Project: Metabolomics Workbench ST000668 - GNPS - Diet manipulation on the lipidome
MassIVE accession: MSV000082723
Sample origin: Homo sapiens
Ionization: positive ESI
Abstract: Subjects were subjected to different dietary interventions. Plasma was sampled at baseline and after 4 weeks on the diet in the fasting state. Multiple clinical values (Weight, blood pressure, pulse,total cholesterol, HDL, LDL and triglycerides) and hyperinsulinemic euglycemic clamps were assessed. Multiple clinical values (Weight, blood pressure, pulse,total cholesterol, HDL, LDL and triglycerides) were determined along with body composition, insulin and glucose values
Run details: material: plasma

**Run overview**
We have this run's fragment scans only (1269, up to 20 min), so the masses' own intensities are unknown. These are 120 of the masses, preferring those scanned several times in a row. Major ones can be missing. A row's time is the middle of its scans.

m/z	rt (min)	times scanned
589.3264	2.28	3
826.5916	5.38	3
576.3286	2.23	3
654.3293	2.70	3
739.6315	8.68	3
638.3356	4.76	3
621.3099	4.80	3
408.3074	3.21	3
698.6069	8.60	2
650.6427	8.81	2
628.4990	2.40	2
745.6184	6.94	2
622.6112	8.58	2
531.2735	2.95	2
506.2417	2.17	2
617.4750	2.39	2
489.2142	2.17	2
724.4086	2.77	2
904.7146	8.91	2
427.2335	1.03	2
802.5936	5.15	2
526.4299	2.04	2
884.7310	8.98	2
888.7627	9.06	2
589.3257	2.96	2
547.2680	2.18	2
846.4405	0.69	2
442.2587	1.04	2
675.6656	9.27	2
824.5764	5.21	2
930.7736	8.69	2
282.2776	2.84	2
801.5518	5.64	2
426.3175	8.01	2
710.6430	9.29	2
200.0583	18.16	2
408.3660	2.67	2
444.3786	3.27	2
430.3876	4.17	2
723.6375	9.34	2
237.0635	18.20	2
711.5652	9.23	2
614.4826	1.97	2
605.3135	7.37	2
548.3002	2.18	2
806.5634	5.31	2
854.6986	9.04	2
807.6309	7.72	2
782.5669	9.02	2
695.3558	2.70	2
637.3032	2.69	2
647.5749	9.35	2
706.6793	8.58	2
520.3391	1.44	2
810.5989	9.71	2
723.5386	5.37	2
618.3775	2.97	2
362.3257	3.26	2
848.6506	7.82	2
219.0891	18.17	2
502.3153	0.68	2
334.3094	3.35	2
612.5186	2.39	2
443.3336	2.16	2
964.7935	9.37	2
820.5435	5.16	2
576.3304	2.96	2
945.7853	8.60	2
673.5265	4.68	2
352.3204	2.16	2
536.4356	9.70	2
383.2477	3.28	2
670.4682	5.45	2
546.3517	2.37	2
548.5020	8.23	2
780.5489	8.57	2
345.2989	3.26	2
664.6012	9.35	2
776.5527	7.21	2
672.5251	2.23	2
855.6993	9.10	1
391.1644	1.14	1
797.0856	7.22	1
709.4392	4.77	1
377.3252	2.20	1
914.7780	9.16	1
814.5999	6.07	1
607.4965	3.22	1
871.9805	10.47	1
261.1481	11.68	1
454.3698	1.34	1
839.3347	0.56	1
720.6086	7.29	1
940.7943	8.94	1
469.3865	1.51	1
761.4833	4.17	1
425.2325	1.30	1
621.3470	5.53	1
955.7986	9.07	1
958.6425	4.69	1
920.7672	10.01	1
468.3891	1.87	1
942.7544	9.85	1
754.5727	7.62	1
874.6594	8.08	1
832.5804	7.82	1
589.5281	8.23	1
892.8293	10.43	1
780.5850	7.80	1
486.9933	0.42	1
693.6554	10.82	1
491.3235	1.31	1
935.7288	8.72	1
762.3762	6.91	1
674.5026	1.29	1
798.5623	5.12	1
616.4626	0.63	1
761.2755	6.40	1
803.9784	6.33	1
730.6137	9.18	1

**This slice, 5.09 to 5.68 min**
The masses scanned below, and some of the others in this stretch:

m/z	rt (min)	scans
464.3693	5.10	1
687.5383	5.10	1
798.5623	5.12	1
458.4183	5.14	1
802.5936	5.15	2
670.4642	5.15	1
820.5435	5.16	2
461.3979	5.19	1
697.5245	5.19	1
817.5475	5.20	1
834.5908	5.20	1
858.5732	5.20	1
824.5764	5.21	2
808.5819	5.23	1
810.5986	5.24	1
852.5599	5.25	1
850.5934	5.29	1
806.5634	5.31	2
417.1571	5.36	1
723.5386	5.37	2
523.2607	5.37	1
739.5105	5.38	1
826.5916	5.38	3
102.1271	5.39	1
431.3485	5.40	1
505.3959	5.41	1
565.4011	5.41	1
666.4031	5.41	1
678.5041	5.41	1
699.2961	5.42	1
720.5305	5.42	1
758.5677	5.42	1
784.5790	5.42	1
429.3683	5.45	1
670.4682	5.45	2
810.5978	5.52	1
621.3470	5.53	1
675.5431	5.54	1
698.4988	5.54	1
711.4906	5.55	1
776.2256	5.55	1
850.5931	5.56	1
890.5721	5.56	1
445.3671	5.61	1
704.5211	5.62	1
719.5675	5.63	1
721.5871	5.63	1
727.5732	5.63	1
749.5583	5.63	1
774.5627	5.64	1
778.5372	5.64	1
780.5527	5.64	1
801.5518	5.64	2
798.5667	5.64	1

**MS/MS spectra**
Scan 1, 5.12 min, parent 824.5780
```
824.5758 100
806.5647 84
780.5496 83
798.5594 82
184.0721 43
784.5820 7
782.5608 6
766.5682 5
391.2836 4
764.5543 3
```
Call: Likely formula C46H82NO9P ([M+H]+, ion C46H83NO9P+). Estimated probability 0.90. Class: Glycerophospholipids.
Fragment ions: 184.0721 C5H15NO4P+; 391.2836 C24H39O4+; 764.5543 C44H79NO7P+ loss of C2H4O2; 766.5682 C44H81NO7P+ loss of C2H2O2; 780.5496 C44H79NO8P+ loss of C2H4O; 798.5594 C44H81NO9P+ loss of C2H2; 806.5647 C46H81NO8P+ loss of H2O; 824.5758 C46H83NO9P+ (precursor)

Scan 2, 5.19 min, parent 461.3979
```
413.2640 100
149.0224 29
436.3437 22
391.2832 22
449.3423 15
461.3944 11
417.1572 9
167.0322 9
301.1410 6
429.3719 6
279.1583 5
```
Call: Composition C30H53O3+; not identified further. A better scan would help confirm this. Much of the strong signal is not assigned to this ion.

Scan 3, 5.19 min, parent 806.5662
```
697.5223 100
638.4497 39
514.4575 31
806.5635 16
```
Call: Best ion formula, uncertain: C46H81NO8P+.

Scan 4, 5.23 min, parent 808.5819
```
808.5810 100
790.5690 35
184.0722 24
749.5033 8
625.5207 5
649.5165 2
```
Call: Likely formula C46H82NO8P ([M+H]+, ion C46H83NO8P+). Estimated probability 0.92. Class: Glycerophospholipids.
Fragment ions: 184.0722 C5H15NO4P+; 790.5690 C46H81NO7P+ loss of H2O; 808.5810 C46H83NO8P+ (precursor)

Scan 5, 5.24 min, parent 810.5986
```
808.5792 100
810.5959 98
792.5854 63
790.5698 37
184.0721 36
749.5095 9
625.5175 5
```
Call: Composition C46H85NO8P+; not identified further.

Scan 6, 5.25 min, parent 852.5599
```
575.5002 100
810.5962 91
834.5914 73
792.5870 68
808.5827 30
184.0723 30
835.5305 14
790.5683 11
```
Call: Best ion formula, uncertain: C43H83NO13P+.

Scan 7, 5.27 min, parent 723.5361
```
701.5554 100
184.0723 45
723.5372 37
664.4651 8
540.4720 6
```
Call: Composition C39H77N2NaO6P+; not identified further. Much of the strong signal is not assigned to this ion.

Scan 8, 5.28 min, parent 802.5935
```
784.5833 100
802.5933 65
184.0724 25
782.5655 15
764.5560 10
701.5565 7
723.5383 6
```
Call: A weak lead: PC 36:2;O, C44H84NO9P, [M+H]+. Estimated probability 0.59.
Fragment ions: 184.0724 C5H15NO4P+; 784.5833 C44H83NO8P+ loss of H2O; 802.5933 C44H85NO9P+ (precursor)

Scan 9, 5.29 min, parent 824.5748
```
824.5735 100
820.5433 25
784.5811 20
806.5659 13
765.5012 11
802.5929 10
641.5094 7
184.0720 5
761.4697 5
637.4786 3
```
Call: Elutes with scan 8, and together they fit one molecule, C44H84NO9P, as [M+H]+ there and [M+Na]+ here. Without that clue: Best ion formula, uncertain: C46H83NO9P+. Estimated probability 0.82. Class: Glycerophospholipids. A better scan would help confirm this.
Fragment ions: 184.0720 C5H15NO4P+; 637.4786 C34H70O8P+; 765.5012 C43H74O9P+ loss of C3H9N; 806.5659 C46H81NO8P+ loss of H2O; 824.5735 C46H83NO9P+ (precursor)

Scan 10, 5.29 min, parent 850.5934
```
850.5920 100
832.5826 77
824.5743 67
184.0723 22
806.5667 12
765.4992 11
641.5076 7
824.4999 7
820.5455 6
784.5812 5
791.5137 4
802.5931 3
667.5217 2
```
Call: Best ion formula, uncertain: C48H85NO9P+. A better scan would help confirm this. Estimated probability 0.67.
Fragment ions: 184.0723 C5H15NO4P+; 784.5812 C44H83NO8P+ loss of C4H2O; 806.5667 C46H81NO8P+ loss of C2H4O; 820.5455 C46H79NO9P+ loss of C2H6; 824.5743 C46H83NO9P+ loss of C2H2; 832.5826 C48H83NO8P+ loss of H2O; 850.5920 C48H85NO9P+ (precursor)

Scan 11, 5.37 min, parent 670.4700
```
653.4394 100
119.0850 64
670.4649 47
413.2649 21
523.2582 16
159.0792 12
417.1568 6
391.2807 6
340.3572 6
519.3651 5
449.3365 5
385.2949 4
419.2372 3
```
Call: Best ion formula, uncertain: C40H64NO7+. A better scan would help confirm this. Estimated probability 0.72.
Fragment ions: 119.0850 C9H11+; 159.0792 C11H11O+; 340.3572 C22H46NO+; 391.2807 C24H39O4+; 413.2649 C26H37O4+; 519.3651 C31H51O6+; 653.4394 C40H61O7+ loss of NH3; 670.4649 C40H64NO7+ (precursor)

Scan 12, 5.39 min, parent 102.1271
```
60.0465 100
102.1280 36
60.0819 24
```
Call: Best ion formula, uncertain: C6H16N+. Much of the strong signal is not assigned to this ion.

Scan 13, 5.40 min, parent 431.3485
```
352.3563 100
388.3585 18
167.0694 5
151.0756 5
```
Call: Formula candidates: C23H47N2O5+, score 0.55. The first would be C23H46N2O5 as [M+H]+. Assuming C23H47N2O5+: assigned product ions: 167.0694 C9H11O3+, 151.0756 C9H11O2+.

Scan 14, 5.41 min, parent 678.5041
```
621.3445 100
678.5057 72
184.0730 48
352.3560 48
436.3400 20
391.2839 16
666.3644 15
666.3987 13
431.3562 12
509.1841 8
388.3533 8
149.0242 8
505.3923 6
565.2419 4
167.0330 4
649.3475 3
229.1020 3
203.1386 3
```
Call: Best ion formula, uncertain: C36H73NO8P+.

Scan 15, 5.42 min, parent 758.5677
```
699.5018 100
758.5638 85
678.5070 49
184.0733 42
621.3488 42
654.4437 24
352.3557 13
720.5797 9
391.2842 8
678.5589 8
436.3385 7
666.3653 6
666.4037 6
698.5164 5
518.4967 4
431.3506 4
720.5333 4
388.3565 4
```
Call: Best ion formula, uncertain: C42H81NO8P+.

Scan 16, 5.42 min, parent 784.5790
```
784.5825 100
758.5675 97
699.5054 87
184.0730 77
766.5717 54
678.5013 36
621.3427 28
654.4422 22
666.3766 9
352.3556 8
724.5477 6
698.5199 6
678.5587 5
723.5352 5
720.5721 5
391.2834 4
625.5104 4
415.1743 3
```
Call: Best ion formula, uncertain: C44H83NO8P+. A better scan would help confirm this. Estimated probability 0.66.
Fragment ions: 184.0730 C5H15NO4P+; 352.3556 C23H46NO+; 391.2834 C24H39O4+; 678.5013 C36H73NO8P+; 678.5587 C41H77NO4P+; 699.5054 C43H72O5P+; 758.5675 C42H81NO8P+ loss of C2H2; 766.5717 C44H81NO7P+ loss of H2O; 784.5825 C44H83NO8P+ (precursor)

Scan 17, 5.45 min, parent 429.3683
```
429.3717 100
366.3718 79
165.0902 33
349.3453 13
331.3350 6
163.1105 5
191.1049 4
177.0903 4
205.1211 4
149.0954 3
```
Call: Formula candidates: C24H49N2O4+, score 0.77. The first would be C24H48N2O4 as [M+H]+. Assuming C24H49N2O4+: fragments: 205.1211 C13H17O2+, 191.1049 C12H15O2+, 177.0903 C11H13O2+, 165.0902 C10H13O2+, 163.1105 C11H15O+.

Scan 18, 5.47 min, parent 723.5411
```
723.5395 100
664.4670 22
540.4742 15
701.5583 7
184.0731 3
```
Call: Likely formula C39H77N2O6P ([M+Na]+, ion C39H77N2NaO6P+). Estimated probability 0.83. Class: Sphingolipids.
Fragment ions: 664.4670 C36H68NNaO6P+ loss of C3H9N; 723.5395 C39H77N2NaO6P+ (precursor)

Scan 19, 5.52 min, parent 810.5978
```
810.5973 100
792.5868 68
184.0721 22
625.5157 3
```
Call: Likely formula C46H84NO8P ([M+H]+, ion C46H85NO8P+). A better scan would help confirm this. Estimated probability 0.78.
Fragment ions: 184.0721 C5H15NO4P+; 792.5868 C46H83NO7P+ loss of H2O; 810.5973 C46H85NO8P+ (precursor)

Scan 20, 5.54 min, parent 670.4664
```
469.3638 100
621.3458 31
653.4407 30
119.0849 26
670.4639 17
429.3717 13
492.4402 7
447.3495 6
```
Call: Best ion formula, uncertain: C40H64NO7+. A better scan would help confirm this. Estimated probability 0.75.
Fragment ions: 119.0849 C9H11+; 429.3717 C29H49O2+; 469.3638 C31H49O3+; 492.4402 C31H58NO3+; 653.4407 C40H61O7+ loss of NH3; 670.4639 C40H64NO7+ (precursor)

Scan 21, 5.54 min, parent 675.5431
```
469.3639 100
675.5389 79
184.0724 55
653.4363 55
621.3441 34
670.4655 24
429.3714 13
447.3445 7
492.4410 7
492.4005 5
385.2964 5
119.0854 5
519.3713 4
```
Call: Level 3: SM 32:1;O2 | C37H75N2O6P | [M+H]+.
Fragment ions: 119.0854 C9H11+; 184.0724 C5H15NO4P+; 492.4410 C31H58NO3+; 675.5389 C37H76N2O6P+ (precursor)

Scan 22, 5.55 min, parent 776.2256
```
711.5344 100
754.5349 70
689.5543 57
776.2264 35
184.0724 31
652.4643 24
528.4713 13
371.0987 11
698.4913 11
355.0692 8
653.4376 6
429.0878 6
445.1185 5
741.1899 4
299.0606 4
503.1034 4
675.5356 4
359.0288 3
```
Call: Reads as siloxane background ion. A better scan would help confirm this. Estimated probability 0.92.

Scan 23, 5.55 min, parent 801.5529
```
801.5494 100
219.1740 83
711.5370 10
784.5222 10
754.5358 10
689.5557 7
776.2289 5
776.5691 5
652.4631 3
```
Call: Best ion formula, uncertain: C48H73N4O6+. Estimated probability 0.64.
Fragment ions: 219.1740 C15H23O+; 689.5557 C45H73N2O3+; 754.5358 C47H70N4O4+•; 784.5222 C48H70N3O6+ loss of NH3; 801.5494 C48H73N4O6+ (precursor)

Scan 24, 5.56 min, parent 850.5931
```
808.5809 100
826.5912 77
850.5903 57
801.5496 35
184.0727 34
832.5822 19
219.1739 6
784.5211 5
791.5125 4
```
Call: A weak lead: PC 40:6;O, C48H84NO9P, [M+H]+. Estimated probability 0.64.
Fragment ions: 184.0727 C5H15NO4P+; 219.1739 C15H23O+; 784.5211 C46H75NO7P+; 808.5809 C46H83NO8P+ loss of C2H2O; 832.5822 C48H83NO8P+ loss of H2O; 850.5903 C48H85NO9P+ (precursor)

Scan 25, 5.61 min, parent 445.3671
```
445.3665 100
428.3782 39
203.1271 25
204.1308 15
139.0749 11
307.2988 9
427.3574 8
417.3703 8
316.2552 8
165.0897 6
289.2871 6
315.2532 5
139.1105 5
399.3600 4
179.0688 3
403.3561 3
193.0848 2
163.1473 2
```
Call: Best ion formula, uncertain: C29H49O3+. The call may need more than this one scan.

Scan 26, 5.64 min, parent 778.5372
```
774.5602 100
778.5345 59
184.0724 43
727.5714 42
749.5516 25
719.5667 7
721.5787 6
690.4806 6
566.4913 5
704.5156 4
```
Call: Composition C44H77NO8P+; not identified further. Much of the strong signal is not assigned to this ion.

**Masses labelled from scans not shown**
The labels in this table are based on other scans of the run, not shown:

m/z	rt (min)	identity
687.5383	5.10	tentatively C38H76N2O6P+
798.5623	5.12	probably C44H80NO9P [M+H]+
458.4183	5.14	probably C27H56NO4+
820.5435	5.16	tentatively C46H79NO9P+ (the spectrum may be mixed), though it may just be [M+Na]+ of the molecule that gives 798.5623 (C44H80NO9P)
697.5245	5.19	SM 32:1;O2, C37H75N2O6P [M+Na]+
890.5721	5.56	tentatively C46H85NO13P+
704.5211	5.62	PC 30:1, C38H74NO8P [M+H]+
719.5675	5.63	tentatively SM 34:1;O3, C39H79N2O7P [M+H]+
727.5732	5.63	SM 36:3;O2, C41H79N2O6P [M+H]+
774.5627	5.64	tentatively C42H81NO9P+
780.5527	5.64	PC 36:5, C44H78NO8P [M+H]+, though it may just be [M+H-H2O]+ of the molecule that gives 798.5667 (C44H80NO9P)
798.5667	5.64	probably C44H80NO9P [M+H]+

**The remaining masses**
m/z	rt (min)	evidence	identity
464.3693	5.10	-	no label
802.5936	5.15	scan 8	tentatively PC 36:2;O, C44H84NO9P [M+H]+
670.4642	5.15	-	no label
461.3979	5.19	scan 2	probably C30H53O3+ (the spectrum may be mixed)
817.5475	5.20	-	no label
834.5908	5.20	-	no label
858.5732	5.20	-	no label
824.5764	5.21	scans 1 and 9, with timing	probably C46H82NO9P [M+H]+, though it may just be [M+Na]+ of the molecule that gives 802.5936 (tentatively PC 36:2;O)
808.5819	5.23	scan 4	probably C46H82NO8P [M+H]+
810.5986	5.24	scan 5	probably C46H85NO8P+
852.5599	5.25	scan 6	tentatively C43H83NO13P+
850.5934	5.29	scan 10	tentatively C48H85NO9P+
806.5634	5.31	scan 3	tentatively C46H81NO8P+
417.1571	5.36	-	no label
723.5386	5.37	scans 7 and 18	probably C39H77N2O6P [M+Na]+
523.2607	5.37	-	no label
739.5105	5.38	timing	probably [M+K]+ of the molecule that gives 723.5386 (C39H77N2O6P)
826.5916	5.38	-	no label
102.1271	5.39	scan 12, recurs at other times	tentatively C6H16N+ (the spectrum may be mixed) (perhaps background, or a peak's tail)
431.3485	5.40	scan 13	no label
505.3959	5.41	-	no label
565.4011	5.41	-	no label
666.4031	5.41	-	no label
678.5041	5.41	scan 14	tentatively C36H73NO8P+
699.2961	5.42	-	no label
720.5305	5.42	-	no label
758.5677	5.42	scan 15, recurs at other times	tentatively C42H81NO8P+ (perhaps background, or a peak's tail)
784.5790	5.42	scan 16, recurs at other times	tentatively C44H83NO8P+ (perhaps background, or a peak's tail)
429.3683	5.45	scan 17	no label
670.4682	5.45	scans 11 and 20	tentatively C40H64NO7+
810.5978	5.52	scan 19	probably C46H84NO8P [M+H]+
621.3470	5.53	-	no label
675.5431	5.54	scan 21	SM 32:1;O2, C37H75N2O6P [M+H]+
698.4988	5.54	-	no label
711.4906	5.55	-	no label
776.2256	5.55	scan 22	probably a siloxane background ion
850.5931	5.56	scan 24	tentatively PC 40:6;O, C48H84NO9P [M+H]+
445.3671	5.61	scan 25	tentatively C29H49O3+
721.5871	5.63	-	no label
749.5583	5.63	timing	probably [M+Na]+ of the molecule that gives 727.5732 (SM 36:3;O2)
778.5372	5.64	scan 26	probably C44H77NO8P+ (the spectrum may be mixed)
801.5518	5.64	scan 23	tentatively C48H73N4O6+

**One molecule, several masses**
- At 5.37 min, 2 masses probably come from one molecule, C39H77N2O6P: 723.5386 [M+Na]+ and 739.5105 [M+K]+.
- At 5.63 min, 2 masses probably come from one molecule, SM 36:3;O2 (C41H79N2O6P): 727.5732 [M+H]+ and 749.5583 [M+Na]+.